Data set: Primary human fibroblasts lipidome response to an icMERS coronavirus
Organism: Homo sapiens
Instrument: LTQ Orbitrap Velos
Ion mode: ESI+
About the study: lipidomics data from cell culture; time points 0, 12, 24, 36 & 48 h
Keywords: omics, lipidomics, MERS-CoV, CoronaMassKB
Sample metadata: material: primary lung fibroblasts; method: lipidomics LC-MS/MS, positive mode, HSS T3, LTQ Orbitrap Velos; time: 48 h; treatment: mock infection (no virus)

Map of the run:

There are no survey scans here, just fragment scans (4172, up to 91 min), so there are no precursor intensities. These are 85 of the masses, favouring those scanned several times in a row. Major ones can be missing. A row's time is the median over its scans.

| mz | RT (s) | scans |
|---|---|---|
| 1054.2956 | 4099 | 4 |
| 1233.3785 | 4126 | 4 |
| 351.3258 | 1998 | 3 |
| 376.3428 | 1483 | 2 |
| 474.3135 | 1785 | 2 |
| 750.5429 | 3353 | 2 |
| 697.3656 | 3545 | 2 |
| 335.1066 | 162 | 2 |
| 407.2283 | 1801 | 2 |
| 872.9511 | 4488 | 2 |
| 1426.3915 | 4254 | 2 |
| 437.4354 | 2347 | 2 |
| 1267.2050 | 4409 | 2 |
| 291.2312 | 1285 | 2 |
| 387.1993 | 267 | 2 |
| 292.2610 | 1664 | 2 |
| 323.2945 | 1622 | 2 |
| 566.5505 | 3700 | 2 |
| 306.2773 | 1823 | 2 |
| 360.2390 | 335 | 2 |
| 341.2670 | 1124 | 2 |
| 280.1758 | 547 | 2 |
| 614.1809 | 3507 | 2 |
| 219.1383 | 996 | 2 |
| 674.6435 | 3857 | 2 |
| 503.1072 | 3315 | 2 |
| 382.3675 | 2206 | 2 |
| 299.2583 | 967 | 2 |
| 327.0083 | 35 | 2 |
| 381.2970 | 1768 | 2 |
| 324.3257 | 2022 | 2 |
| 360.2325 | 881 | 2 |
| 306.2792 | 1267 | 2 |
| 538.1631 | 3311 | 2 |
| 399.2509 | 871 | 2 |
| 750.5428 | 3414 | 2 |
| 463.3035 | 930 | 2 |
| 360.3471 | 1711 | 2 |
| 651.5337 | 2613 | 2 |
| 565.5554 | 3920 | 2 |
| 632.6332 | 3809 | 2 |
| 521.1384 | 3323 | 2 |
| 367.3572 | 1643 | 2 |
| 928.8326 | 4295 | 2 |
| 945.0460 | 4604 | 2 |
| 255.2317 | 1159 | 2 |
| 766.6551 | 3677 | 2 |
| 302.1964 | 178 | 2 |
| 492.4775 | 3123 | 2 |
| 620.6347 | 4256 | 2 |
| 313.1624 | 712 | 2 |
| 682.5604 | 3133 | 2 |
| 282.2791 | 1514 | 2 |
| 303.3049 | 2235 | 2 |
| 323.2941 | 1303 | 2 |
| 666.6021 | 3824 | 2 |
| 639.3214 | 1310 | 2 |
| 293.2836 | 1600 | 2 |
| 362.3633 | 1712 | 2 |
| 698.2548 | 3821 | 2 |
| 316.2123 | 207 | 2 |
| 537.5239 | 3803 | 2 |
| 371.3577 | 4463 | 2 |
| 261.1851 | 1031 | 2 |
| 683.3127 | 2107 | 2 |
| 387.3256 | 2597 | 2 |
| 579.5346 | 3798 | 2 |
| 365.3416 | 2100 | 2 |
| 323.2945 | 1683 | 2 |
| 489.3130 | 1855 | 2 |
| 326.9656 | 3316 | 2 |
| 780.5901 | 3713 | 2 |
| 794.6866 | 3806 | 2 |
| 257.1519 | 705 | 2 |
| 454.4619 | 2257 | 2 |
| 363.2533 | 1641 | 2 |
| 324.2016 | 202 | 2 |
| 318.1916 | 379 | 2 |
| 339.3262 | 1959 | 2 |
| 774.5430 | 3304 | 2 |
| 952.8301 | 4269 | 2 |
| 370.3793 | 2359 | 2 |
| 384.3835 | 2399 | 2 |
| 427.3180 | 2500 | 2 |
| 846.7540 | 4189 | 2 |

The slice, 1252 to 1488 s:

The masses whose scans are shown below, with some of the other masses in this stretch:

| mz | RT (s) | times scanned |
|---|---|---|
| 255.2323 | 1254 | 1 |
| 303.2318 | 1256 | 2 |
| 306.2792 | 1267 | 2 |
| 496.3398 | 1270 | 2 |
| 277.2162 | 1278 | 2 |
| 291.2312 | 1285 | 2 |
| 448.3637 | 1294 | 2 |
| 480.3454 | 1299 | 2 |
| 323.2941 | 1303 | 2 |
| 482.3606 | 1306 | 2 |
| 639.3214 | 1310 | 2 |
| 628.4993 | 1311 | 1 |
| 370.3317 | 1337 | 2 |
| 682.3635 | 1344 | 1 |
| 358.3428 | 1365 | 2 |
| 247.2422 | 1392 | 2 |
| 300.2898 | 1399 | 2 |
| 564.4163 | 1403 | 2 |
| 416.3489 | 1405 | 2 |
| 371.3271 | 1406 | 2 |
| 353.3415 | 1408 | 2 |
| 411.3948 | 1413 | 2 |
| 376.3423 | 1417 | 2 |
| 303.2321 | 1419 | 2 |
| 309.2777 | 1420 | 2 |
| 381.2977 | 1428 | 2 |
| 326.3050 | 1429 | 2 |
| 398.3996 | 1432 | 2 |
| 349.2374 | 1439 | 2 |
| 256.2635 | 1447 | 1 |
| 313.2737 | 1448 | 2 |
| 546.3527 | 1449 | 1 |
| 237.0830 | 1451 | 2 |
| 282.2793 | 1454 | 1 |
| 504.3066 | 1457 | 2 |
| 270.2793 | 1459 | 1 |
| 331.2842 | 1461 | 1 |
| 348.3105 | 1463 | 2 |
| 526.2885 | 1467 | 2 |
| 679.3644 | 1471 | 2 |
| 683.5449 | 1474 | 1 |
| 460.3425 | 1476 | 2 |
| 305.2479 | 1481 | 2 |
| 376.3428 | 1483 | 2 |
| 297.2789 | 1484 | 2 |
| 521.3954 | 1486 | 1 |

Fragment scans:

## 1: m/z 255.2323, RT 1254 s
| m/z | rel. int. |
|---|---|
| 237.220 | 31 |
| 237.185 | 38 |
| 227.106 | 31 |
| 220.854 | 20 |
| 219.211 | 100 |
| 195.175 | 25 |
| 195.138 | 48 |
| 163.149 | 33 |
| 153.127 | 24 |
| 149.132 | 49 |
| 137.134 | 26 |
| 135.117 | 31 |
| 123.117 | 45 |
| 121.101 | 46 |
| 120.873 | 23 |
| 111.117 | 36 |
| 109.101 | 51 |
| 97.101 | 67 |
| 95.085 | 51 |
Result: Composition C16H31O2+; not identified further. Likely class: Fatty Acyls.
Peaks:
95.085 C7H11+
97.101 C7H13+
109.101 C8H13+
111.117 C8H15+
121.101 C9H13+
123.117 C9H15+
135.117 C10H15+
153.127 C10H17O+
195.175 C13H23O+ (C3H8O lost)
219.211 C16H27+ (2 H2O lost)
237.220 C16H29O+ (H2O lost)

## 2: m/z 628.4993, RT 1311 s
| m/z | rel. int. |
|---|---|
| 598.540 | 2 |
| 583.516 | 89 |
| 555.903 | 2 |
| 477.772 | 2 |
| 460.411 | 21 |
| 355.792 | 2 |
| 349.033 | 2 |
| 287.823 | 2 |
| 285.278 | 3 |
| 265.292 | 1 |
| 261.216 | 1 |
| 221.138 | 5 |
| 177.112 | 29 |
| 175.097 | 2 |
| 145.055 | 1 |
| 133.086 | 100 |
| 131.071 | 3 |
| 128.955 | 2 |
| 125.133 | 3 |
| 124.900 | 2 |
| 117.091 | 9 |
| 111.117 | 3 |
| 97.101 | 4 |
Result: Ion C32H70NO10+, likely [M+NH4]+ of C32H66O10; structure open. Likely class: Organooxygen compounds.
Ranked candidates for C32H66O10 [M+NH4]+:
CCCCCCCCCCCCCCOCCOCCOCCOCCOCCOCCOCCOCCOCCO 50%
other 50%
Peaks:
97.101 C7H13+
117.091 C6H13O2+
133.086 C6H13O3+
177.112 C8H17O4+
221.138 C10H21O5+

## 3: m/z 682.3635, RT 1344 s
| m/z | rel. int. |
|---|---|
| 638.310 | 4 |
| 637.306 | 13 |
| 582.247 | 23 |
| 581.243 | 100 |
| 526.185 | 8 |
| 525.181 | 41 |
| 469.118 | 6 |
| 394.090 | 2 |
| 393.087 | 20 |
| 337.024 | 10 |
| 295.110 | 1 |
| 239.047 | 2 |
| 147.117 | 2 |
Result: Ion C37H45FN9O3+; neutral C37H44FN9O3, RDBE 20; structure open.
Peaks:
393.087 C17H10FN8O3+
469.118 C23H14FN8O3+
525.181 C27H22FN8O3+
581.243 C31H30FN8O3+
637.306 C35H38FN8O3+ (C2H7N lost)

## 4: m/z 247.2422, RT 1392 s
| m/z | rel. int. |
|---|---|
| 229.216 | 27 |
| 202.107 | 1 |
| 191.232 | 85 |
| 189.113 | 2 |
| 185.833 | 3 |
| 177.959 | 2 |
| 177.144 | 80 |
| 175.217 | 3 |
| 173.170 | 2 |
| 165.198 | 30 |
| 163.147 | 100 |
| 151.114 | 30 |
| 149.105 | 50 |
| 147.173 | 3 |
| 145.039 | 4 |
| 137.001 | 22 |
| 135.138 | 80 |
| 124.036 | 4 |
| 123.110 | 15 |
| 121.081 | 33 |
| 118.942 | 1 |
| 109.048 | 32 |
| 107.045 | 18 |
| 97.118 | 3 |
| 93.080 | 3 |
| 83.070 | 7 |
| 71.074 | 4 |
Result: Composition C18H31+; not identified further. A better scan would help confirm this. Much of the strong signal is not assigned to this ion.

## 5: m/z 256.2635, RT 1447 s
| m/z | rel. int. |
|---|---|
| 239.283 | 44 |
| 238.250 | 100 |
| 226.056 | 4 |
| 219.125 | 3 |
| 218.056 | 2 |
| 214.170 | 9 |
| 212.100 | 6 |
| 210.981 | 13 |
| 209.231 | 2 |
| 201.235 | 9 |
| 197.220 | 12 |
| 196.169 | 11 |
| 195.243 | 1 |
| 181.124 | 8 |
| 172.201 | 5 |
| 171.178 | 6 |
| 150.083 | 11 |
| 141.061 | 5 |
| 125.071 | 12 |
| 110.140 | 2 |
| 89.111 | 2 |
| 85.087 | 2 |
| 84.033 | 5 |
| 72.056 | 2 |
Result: Best ion formula, uncertain: C16H34NO+. Much of the strong signal is not assigned to this ion.

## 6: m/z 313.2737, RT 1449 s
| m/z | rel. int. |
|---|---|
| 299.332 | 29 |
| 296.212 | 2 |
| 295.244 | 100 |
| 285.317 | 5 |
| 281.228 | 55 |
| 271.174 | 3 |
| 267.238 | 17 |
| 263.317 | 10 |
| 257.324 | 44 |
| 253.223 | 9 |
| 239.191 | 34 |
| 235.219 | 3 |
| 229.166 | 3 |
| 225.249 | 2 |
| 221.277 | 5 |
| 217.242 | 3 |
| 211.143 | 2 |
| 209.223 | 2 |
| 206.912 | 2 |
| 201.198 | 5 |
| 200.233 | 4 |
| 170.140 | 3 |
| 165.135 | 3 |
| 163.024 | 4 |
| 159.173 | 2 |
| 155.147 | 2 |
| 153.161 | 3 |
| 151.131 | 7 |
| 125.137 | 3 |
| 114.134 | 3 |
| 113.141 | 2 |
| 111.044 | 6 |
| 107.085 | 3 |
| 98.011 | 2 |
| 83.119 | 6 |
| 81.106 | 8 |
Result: Composition C19H37O3+; not identified further. A better scan would help confirm this. Much of the strong signal is not assigned to this ion.

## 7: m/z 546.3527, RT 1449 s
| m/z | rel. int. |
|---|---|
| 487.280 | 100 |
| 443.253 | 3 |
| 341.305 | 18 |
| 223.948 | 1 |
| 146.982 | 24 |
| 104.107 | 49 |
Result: LPC 18:0, C26H54NO7P, [M+Na]+ (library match).
Peaks:
104.107 C5H14NO+
146.982 C2H5NaO4P+
341.305 C21H41O3+
443.253 C21H41NaO6P+
487.280 C23H45NaO7P+ (C3H9N lost)

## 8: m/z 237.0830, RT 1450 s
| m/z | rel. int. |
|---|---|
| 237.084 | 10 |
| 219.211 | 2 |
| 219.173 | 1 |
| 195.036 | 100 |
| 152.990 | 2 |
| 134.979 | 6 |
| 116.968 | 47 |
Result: Reads as inorganic or metal-containing ion.

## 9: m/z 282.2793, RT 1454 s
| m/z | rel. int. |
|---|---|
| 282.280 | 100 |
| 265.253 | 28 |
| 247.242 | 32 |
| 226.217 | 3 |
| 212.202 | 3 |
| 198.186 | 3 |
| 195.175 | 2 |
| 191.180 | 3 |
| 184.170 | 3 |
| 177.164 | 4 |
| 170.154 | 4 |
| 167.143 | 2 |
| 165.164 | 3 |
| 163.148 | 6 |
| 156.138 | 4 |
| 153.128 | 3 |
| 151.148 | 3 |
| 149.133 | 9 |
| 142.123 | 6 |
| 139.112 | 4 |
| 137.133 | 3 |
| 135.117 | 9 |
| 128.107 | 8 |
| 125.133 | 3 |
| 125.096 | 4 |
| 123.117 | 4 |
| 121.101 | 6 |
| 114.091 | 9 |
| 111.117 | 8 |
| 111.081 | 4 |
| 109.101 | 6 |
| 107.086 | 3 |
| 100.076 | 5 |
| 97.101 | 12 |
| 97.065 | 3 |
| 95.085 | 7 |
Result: A weak lead: FA 18:1 amide, C18H35NO, [M+H]+.
Peaks:
95.085 C7H11+
97.065 C6H9O+
97.101 C7H13+
100.076 C5H10NO+
107.086 C8H11+
109.101 C8H13+
111.081 C7H11O+
111.117 C8H15+
114.091 C6H12NO+
121.101 C9H13+
123.117 C9H15+
125.096 C8H13O+
125.133 C9H17+
128.107 C7H14NO+
135.117 C10H15+
137.133 C10H17+
139.112 C9H15O+
142.123 C8H16NO+
149.133 C11H17+
151.148 C11H19+
153.128 C10H17O+
156.138 C9H18NO+
165.164 C12H21+
167.143 C11H19O+
170.154 C10H20NO+
184.170 C11H22NO+ (C7H14 lost)
195.175 C13H23O+ (C5H13N lost)
198.186 C12H24NO+ (C6H12 lost)
212.202 C13H26NO+ (C5H10 lost)
226.217 C14H28NO+ (C4H8 lost)
247.242 C18H31+ (H2O + NH3 lost)
265.253 C18H33O+ (NH3 lost)
282.280 C18H36NO+ precursor

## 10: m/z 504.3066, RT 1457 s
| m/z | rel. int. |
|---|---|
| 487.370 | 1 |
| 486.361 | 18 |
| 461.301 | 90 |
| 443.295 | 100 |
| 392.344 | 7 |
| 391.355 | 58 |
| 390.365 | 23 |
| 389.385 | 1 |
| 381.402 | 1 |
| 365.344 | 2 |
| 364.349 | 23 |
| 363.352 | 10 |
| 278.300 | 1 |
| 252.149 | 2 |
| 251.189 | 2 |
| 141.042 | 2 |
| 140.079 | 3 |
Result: Composition C23H48NNaO7P+; not identified further. A better scan would help confirm this.

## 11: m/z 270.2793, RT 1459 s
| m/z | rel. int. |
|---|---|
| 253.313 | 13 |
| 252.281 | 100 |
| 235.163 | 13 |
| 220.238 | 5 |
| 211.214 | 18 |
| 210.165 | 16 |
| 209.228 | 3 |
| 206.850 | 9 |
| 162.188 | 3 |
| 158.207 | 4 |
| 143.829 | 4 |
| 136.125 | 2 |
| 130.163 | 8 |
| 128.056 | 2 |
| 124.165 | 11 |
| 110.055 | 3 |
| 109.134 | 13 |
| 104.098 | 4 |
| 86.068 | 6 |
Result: Best ion formula, uncertain: C17H36NO+. A better scan would help confirm this. Much of the strong signal is not assigned to this ion.

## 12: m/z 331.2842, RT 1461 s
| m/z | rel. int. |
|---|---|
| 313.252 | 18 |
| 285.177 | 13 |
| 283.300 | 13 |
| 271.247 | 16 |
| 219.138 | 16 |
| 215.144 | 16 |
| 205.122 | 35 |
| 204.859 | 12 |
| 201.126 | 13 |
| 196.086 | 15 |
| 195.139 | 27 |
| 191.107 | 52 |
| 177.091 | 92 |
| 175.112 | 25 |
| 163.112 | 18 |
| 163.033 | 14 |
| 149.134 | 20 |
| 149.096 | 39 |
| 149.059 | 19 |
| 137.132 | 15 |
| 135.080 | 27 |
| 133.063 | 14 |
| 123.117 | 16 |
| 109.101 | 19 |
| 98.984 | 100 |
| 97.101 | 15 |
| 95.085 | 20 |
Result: Best ion formula, uncertain: C19H39O4+. This ion alone may not settle the call.

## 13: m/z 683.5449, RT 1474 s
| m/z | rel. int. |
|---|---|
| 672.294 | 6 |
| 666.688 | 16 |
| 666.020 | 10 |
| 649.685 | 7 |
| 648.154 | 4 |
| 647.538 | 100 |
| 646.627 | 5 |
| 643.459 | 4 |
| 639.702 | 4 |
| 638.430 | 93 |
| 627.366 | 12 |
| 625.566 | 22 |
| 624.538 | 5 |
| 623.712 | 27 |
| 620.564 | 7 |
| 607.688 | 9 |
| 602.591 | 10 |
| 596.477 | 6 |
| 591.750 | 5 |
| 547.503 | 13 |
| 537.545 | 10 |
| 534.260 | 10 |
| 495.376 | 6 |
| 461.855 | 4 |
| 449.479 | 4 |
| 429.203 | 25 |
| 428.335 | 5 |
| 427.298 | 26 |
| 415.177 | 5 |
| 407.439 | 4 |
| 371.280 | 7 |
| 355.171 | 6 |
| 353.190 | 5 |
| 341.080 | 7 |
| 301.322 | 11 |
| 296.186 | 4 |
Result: Best ion formula, uncertain: C40H75O8+. Much of the strong signal is not assigned to this ion.

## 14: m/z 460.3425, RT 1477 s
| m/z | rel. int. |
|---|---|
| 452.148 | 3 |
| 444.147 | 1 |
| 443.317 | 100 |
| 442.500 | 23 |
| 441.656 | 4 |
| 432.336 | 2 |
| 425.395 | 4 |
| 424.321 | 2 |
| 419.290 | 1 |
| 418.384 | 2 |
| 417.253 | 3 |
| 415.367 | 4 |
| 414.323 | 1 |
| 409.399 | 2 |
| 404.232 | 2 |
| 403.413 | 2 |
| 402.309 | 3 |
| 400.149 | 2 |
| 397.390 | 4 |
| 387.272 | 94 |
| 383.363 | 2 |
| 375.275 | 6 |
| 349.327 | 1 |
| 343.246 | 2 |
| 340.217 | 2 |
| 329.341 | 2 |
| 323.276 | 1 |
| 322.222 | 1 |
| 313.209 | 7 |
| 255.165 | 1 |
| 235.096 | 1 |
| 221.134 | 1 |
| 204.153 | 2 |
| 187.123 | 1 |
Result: Best ion formula, uncertain: C28H46NO4+. A better scan would help confirm this. Much of the strong signal is not assigned to this ion.

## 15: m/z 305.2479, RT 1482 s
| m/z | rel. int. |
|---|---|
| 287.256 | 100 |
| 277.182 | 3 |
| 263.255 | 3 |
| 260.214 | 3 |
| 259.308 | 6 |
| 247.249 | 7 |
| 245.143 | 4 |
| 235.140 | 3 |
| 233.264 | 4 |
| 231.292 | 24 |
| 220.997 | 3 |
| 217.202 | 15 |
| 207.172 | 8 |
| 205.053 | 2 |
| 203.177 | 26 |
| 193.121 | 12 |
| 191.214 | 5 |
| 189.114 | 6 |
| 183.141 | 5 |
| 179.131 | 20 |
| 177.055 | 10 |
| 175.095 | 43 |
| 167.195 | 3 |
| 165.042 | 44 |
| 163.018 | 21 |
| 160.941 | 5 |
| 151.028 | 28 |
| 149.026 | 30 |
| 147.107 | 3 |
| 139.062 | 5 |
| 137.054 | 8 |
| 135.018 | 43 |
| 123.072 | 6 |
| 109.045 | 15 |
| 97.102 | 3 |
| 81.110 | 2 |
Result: Composition C20H33O2+; not identified further. A better scan would help confirm this. Much of the strong signal is not assigned to this ion.

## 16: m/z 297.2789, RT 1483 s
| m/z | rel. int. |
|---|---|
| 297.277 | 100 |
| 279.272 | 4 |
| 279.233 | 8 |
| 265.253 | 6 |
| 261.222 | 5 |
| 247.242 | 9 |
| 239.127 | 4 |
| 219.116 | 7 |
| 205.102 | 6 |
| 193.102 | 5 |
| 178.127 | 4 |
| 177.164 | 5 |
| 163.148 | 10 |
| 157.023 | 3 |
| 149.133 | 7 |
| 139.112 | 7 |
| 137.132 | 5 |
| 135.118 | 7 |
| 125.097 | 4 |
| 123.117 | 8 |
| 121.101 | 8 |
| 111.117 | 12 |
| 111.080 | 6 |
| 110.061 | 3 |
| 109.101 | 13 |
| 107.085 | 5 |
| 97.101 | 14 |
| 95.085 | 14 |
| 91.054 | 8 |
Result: Ion C19H37O2+, likely [M+H]+ of C19H36O2; structure open.
Peaks:
91.054 C7H7+
95.085 C7H11+
97.101 C7H13+
107.085 C8H11+
109.101 C8H13+
111.080 C7H11O+
111.117 C8H15+
121.101 C9H13+
123.117 C9H15+
125.097 C8H13O+
137.132 C10H17+
139.112 C9H15O+
149.133 C11H17+
163.148 C12H19+
247.242 C18H31+
265.253 C18H33O+ (CH4O lost)
297.277 C19H37O2+ precursor

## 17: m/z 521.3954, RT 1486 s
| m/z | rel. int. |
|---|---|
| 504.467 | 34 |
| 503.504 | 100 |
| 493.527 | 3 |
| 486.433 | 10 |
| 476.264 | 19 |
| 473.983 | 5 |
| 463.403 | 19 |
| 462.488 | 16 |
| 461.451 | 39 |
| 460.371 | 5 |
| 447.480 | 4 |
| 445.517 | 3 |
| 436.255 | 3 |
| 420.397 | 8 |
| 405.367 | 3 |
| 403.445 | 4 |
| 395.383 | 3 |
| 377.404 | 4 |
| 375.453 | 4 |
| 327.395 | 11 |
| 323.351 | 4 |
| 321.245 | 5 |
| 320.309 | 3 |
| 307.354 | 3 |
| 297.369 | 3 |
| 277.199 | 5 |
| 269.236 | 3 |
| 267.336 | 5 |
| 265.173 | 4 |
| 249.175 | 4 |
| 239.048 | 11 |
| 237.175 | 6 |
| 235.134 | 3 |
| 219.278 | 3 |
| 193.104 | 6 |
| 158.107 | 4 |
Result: Best ion formula, uncertain: C30H53N2O5+. A better scan would help confirm this. Much of the strong signal is not assigned to this ion.

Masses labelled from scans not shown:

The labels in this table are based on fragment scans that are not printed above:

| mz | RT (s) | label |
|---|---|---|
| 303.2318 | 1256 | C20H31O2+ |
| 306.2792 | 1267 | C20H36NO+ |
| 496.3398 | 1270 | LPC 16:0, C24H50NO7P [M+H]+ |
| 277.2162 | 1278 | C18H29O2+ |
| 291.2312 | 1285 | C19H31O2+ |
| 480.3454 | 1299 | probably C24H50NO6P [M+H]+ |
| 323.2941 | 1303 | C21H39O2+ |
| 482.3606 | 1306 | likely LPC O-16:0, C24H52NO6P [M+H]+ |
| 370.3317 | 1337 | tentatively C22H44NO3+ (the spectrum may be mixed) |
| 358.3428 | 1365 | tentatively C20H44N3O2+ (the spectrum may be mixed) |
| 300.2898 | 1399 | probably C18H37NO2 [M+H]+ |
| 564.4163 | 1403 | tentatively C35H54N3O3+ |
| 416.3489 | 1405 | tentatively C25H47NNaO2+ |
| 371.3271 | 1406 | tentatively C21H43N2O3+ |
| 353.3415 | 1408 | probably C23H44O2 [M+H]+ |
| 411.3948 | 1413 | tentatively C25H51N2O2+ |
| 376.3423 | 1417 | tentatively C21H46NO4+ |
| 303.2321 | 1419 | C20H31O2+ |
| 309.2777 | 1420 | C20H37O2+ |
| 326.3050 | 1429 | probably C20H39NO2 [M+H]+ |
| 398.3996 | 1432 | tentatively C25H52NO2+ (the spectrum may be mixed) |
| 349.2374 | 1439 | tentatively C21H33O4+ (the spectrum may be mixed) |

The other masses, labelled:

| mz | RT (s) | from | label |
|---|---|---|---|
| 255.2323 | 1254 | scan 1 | C16H31O2+ |
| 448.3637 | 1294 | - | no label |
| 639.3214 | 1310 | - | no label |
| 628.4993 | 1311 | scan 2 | probably C32H66O10 [M+NH4]+ |
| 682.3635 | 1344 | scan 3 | C37H45FN9O3+ |
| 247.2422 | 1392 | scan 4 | probably C18H31+ (the spectrum may be mixed) |
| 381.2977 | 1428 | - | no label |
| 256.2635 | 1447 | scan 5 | tentatively C16H34NO+ (the spectrum may be mixed) |
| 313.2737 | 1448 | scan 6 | probably C19H37O3+ (the spectrum may be mixed) |
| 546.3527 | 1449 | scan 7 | putatively LPC 18:0, C26H54NO7P [M+Na]+ |
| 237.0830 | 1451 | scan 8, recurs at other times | probably an inorganic or metal-containing ion (perhaps background, or a peak's tail) |
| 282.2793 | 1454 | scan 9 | tentatively FA 18:1 amide, C18H35NO [M+H]+, usually a lab contaminant |
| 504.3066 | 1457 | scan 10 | probably C23H48NNaO7P+ |
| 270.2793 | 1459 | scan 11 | tentatively C17H36NO+ (the spectrum may be mixed) |
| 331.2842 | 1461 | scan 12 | tentatively C19H39O4+ |
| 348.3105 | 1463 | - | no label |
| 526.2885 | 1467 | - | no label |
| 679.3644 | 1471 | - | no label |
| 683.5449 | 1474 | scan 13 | tentatively C40H75O8+ (the spectrum may be mixed) |
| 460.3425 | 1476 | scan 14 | tentatively C28H46NO4+ (the spectrum may be mixed) |
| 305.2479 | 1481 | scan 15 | probably C20H33O2+ (the spectrum may be mixed) |
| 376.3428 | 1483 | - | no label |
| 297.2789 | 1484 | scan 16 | probably C19H36O2 [M+H]+ |
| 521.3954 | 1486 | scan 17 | tentatively C30H53N2O5+ (the spectrum may be mixed) |